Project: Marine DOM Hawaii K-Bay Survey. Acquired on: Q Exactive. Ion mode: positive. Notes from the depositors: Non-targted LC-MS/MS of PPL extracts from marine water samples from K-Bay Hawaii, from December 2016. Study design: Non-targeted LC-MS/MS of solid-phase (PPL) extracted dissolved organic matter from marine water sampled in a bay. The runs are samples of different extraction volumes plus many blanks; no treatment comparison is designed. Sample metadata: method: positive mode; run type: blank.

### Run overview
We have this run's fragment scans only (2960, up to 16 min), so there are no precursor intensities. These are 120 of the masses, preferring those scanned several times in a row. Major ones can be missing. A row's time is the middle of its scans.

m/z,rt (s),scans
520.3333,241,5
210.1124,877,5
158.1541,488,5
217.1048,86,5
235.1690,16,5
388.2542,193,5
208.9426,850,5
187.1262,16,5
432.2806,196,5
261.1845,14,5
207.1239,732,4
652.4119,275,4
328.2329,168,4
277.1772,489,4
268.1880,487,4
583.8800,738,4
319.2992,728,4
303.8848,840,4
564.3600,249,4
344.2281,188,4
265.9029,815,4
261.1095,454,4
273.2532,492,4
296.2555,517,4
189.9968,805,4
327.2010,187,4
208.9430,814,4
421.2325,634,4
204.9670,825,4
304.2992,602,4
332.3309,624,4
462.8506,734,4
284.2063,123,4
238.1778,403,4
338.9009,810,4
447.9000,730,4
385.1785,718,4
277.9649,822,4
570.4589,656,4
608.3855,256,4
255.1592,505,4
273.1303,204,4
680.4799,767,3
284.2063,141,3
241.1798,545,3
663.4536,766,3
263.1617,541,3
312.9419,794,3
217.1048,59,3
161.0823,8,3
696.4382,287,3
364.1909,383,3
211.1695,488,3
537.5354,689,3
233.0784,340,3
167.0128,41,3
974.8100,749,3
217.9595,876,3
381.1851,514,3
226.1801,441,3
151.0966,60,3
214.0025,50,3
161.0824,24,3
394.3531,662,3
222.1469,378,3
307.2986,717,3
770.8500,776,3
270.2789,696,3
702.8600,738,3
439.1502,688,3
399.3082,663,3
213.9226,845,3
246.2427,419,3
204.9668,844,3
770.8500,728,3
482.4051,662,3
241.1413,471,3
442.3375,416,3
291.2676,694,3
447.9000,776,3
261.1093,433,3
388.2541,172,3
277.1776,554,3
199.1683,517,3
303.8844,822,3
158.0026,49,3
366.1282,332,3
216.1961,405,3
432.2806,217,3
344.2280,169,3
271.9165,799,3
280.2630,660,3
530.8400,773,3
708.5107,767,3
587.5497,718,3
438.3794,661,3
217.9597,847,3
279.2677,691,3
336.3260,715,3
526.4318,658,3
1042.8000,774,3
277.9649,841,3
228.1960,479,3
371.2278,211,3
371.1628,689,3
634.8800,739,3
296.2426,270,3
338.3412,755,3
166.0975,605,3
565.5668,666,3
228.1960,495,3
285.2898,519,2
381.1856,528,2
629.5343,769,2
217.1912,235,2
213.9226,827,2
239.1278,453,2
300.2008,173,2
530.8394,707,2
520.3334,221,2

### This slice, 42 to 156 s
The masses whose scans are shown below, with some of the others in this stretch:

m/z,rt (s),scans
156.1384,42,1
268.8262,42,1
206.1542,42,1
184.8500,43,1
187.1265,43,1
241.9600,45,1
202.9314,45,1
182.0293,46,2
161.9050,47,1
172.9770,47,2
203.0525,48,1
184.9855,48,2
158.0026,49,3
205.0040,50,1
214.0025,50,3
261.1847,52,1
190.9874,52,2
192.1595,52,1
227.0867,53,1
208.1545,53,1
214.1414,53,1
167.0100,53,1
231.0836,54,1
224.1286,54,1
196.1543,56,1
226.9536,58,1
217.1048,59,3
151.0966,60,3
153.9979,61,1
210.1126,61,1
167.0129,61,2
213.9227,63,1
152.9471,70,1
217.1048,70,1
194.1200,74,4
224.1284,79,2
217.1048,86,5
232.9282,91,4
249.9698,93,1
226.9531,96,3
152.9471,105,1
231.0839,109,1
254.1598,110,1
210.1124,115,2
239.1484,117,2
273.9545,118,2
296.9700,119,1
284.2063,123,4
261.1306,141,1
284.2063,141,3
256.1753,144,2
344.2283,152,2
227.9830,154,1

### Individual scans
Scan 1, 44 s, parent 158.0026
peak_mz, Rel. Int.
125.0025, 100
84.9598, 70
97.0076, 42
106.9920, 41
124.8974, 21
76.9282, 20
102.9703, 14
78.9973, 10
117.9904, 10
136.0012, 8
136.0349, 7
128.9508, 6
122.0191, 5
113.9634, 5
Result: Reads as calcium adduct ion (CaC6H4N3+). Confidence 0.67.

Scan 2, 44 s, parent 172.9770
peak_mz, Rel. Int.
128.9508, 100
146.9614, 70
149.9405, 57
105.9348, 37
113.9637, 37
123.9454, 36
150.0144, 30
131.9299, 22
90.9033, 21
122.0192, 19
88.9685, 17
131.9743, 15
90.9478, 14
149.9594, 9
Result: Reads as inorganic or metal-containing ion. Confidence 0.80.

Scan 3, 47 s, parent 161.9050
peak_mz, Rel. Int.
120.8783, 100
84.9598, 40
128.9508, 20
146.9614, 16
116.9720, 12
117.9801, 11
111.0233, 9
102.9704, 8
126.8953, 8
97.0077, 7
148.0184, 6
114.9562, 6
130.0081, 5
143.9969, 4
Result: Reads as inorganic or metal-containing ion. Confidence 0.80.

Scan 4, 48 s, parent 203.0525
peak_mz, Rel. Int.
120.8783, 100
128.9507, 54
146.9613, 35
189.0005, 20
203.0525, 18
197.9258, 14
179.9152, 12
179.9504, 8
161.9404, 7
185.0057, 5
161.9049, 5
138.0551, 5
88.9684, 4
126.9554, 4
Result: Tentative composition C6H12NaO6+. This spectrum alone may not be enough to confirm it. Much of the strong signal is not assigned to this ion.

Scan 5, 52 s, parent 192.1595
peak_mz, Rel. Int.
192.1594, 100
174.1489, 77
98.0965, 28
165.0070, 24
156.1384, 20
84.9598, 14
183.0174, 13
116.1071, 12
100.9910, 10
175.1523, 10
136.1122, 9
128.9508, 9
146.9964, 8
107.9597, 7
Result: Tentatively Triisopropanolamine, CC(O)CN(CC(C)O)CC(C)O or a related isomer (C9H21NO3, [M+H]+). Confidence 0.59.
Assigned peaks: 98.0965: C6H12N+; 116.1071: C6H14NO+; 156.1384: C9H18NO+; 174.1489: C9H20NO2+; 192.1594: precursor
Ranked candidates for C9H21NO3 [M+H]+: Triisopropanolamine, CC(O)CN(CC(C)O)CC(C)O, p=0.46; 1-[2-hydroxypropan-2-yl(1-hydroxypropyl)amino]propan-1-ol, CCC(O)N(C(O)CC)C(C)(C)O, p=0.04; other, p=0.50

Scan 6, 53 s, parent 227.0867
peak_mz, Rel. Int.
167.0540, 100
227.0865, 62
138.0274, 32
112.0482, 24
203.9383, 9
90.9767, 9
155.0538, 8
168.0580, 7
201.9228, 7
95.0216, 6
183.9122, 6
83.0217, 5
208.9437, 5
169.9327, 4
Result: Reads as siloxane background ion. Confidence 0.95.

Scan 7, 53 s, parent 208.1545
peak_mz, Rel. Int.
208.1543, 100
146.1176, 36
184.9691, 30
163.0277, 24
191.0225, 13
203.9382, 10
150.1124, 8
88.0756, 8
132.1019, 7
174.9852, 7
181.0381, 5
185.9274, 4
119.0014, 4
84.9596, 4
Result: Tentative composition C9H22NO4+. This spectrum alone may not be enough to confirm it.

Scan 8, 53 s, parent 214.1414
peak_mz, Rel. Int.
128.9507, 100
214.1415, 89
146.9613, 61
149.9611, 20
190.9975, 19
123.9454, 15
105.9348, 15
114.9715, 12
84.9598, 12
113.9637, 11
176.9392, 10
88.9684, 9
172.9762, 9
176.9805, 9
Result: Elutes with scan 5, and the two masses fit one molecule, C9H21NO3, as [M+H]+ there and [M+Na]+ here. The ion is then C9H21NNaO3+.

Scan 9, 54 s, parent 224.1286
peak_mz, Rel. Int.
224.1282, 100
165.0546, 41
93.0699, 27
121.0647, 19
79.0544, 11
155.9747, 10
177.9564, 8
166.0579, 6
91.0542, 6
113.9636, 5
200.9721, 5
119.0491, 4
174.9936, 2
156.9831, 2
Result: The ion is C12H18NO3+. Confidence 1.00.
Assigned peaks: 79.0544: C6H7+; 91.0542: C7H7+; 93.0699: C7H9+; 119.0491: C8H7O+; 121.0647: C8H9O+; 165.0546: C9H9O3+; 224.1282: precursor

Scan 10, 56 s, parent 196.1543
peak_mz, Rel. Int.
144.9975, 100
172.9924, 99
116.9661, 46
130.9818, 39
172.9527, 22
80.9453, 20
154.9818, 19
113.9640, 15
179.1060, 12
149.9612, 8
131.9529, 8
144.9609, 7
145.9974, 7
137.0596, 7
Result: Tentative composition C8H22NO4+. This spectrum alone may not be enough to confirm it. Much of the strong signal is not assigned to this ion.

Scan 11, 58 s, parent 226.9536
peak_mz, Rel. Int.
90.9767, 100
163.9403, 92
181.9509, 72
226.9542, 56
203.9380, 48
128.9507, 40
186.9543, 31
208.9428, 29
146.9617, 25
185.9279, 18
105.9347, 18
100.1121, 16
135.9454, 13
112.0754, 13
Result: Reads as salt cluster ion. Confidence 0.80.

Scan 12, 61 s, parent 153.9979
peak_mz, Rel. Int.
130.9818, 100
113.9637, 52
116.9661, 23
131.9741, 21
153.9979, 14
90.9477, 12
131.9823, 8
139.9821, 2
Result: Reads as inorganic or metal-containing ion. Confidence 0.80.

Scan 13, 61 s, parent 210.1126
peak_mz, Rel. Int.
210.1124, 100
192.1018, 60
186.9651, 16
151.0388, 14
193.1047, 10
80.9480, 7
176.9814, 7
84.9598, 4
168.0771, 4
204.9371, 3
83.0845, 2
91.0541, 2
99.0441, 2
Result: Ion C11H16NO3+, likely [M+H]+ of C11H15NO3; structure open. Confidence 0.85.
Assigned peaks: 151.0388: C8H7O3+; 192.1018: C11H14NO2+; 210.1124: precursor

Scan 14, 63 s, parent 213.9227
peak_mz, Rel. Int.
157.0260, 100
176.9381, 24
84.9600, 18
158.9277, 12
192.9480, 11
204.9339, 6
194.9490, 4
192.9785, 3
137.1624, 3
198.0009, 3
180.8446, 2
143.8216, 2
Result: Reads as inorganic or metal-containing ion. Confidence 0.80.

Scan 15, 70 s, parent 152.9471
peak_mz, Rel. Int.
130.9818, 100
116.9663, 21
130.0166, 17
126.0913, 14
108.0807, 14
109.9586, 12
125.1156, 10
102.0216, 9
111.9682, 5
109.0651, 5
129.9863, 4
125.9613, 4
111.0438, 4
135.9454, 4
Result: Reads as inorganic or metal-containing ion. Confidence 0.80.

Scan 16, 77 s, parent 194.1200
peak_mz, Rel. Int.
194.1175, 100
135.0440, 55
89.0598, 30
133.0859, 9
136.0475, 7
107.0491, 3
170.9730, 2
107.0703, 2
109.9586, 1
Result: The ion is C11H16NO2+. Confidence 0.92.
Assigned peaks: 107.0491: C7H7O+; 135.0440: C8H7O2+; 194.1175: precursor

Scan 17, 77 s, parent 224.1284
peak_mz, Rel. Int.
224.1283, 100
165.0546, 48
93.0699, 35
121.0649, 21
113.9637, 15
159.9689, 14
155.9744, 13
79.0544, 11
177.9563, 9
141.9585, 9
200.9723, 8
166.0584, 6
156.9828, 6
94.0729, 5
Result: The ion is C12H18NO3+. Confidence 0.99.
Assigned peaks: 79.0544: C6H7+; 93.0699: C7H9+; 121.0649: C8H9O+; 165.0546: C9H9O3+; 224.1283: precursor

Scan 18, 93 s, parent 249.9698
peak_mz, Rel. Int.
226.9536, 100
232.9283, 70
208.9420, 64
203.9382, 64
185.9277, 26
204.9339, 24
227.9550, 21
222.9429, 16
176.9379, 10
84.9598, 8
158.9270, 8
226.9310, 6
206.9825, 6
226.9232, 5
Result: Reads as inorganic or metal-containing ion. Confidence 0.80.

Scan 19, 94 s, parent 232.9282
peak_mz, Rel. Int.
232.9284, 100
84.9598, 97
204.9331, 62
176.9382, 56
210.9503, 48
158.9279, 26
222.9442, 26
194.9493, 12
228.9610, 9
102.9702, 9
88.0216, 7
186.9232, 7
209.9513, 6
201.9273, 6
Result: Reads as inorganic or metal-containing ion. Confidence 0.80.

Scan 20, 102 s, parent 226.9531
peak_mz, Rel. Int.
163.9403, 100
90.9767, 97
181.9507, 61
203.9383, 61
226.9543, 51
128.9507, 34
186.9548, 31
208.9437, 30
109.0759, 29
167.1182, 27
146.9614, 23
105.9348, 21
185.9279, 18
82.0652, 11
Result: Reads as salt cluster ion. Confidence 0.80.

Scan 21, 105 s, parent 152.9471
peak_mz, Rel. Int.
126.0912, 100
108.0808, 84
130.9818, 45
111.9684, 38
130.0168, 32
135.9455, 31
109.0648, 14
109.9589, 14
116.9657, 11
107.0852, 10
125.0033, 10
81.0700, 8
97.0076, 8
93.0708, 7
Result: Unknown.

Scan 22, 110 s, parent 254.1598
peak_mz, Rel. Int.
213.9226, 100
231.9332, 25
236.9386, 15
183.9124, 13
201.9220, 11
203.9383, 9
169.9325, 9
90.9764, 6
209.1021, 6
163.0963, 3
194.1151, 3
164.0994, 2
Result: Reads as inorganic or metal-containing ion. Confidence 0.80.

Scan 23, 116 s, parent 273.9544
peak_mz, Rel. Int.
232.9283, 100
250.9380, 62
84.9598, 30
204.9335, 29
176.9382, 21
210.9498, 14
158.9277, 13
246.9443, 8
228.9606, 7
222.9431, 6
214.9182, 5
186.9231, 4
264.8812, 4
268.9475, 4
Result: Reads as inorganic or metal-containing ion. Confidence 0.80.

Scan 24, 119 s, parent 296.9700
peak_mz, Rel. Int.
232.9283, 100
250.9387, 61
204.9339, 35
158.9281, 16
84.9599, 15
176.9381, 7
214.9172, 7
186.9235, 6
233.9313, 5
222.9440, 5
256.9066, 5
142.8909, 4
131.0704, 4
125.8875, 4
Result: Reads as inorganic or metal-containing ion. Confidence 0.80.

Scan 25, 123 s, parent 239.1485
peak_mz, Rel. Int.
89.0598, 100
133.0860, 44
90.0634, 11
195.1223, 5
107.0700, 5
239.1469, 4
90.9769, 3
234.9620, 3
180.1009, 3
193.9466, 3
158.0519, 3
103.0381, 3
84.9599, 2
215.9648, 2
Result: The ion is C10H23O6+. Confidence 1.00. Class: Organooxygen compounds. Possibly formed in the source.
Assigned peaks: 89.0598: C4H9O2+; 107.0700: C4H11O3+; 133.0860: C6H13O3+; 195.1223: C8H19O5+; 239.1469: precursor

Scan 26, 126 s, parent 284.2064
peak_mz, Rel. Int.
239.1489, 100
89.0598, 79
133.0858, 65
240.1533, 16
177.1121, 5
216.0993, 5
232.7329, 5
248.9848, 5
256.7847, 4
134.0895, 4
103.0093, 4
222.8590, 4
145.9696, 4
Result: [M+NH4]+ of C12H26O6; best candidate, uncertain: 3,6,9,12,15-Pentaoxaheptadecan-1-ol, CCOCCOCCOCCOCCOCCO. Confidence 0.54. Class: Organooxygen compounds.
Assigned peaks: 89.0598: C4H9O2+; 133.0858: C6H13O3+; 239.1489: C10H23O6+
Ranked candidates for C12H26O6 [M+NH4]+: 3,6,9,12,15-Pentaoxaheptadecan-1-ol, CCOCCOCCOCCOCCOCCO, p=0.54; other, p=0.46

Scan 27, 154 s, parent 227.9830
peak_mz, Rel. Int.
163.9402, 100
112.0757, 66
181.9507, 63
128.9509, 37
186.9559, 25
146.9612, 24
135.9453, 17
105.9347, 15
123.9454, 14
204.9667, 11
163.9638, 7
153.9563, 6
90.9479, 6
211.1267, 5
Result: Reads as inorganic or metal-containing ion. Confidence 0.80.

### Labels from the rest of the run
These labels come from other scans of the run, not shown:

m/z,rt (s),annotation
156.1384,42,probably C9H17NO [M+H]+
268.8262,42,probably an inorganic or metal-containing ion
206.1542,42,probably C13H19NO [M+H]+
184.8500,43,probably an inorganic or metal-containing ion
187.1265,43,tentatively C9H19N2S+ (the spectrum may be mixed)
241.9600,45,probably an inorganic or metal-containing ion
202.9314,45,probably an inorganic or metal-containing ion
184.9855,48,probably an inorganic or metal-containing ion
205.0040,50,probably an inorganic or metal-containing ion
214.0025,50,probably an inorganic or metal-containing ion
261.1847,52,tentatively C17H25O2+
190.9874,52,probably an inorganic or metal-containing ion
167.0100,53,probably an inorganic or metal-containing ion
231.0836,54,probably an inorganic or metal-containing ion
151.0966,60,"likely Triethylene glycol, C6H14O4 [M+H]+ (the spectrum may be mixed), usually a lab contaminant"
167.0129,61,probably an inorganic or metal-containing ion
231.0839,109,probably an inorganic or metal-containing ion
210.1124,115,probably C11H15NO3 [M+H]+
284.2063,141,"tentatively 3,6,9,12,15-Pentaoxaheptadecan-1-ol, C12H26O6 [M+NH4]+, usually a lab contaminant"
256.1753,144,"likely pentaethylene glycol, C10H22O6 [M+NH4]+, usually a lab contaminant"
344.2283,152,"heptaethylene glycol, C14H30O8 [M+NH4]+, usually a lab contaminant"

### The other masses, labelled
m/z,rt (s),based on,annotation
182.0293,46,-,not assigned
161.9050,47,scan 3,probably an inorganic or metal-containing ion
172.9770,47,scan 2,probably an inorganic or metal-containing ion
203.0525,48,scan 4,tentatively C6H12NaO6+ (the spectrum may be mixed)
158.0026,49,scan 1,probably a calcium adduct ion
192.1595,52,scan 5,"tentatively Triisopropanolamine or an isomer, C9H21NO3 [M+H]+, usually a lab contaminant"
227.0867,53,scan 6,probably a siloxane background ion
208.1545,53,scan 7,tentatively C9H22NO4+
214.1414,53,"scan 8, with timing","probably [M+Na]+ of the molecule that gives 192.1595 (tentatively Triisopropanolamine or an isomer), usually a lab contaminant"
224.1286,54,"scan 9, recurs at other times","C12H18NO3+ (perhaps background, or a peak's tail)"
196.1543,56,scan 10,tentatively C8H22NO4+ (the spectrum may be mixed)
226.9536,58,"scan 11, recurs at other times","probably a salt cluster ion (perhaps background, or a peak's tail)"
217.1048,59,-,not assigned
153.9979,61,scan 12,probably an inorganic or metal-containing ion
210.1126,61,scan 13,probably C11H15NO3 [M+H]+
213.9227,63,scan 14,probably an inorganic or metal-containing ion
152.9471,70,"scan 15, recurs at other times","probably an inorganic or metal-containing ion (perhaps background, or a peak's tail)"
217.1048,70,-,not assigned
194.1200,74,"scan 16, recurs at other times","C11H16NO2+ (perhaps background, or a peak's tail)"
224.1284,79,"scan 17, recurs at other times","C12H18NO3+ (perhaps background, or a peak's tail)"
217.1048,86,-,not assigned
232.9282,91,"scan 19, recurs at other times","probably an inorganic or metal-containing ion (perhaps background, or a peak's tail)"
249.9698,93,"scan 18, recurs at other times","probably an inorganic or metal-containing ion (perhaps background, or a peak's tail)"
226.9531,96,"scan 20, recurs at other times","probably a salt cluster ion (perhaps background, or a peak's tail)"
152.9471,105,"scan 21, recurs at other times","not assigned (perhaps background, or a peak's tail)"
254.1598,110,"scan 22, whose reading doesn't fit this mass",not assigned
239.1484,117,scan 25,C10H23O6+
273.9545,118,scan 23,probably an inorganic or metal-containing ion
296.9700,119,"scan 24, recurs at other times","probably an inorganic or metal-containing ion (perhaps background, or a peak's tail)"
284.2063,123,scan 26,"tentatively 3,6,9,12,15-Pentaoxaheptadecan-1-ol, C12H26O6 [M+NH4]+, usually a lab contaminant"
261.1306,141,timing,"probably [M+Na]+ of the molecule that gives 256.1753 (likely pentaethylene glycol), usually a lab contaminant"
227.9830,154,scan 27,probably an inorganic or metal-containing ion

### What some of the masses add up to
- At 52 s, 2 masses probably come from one molecule, tentatively Triisopropanolamine or an isomer (C9H21NO3), usually a lab contaminant: 192.1595 [M+H]+ and 214.1414 [M+Na]+.
- At 144 s, 2 masses probably come from one molecule, likely pentaethylene glycol (C10H22O6), usually a lab contaminant: 256.1753 [M+NH4]+ and 261.1306 [M+Na]+.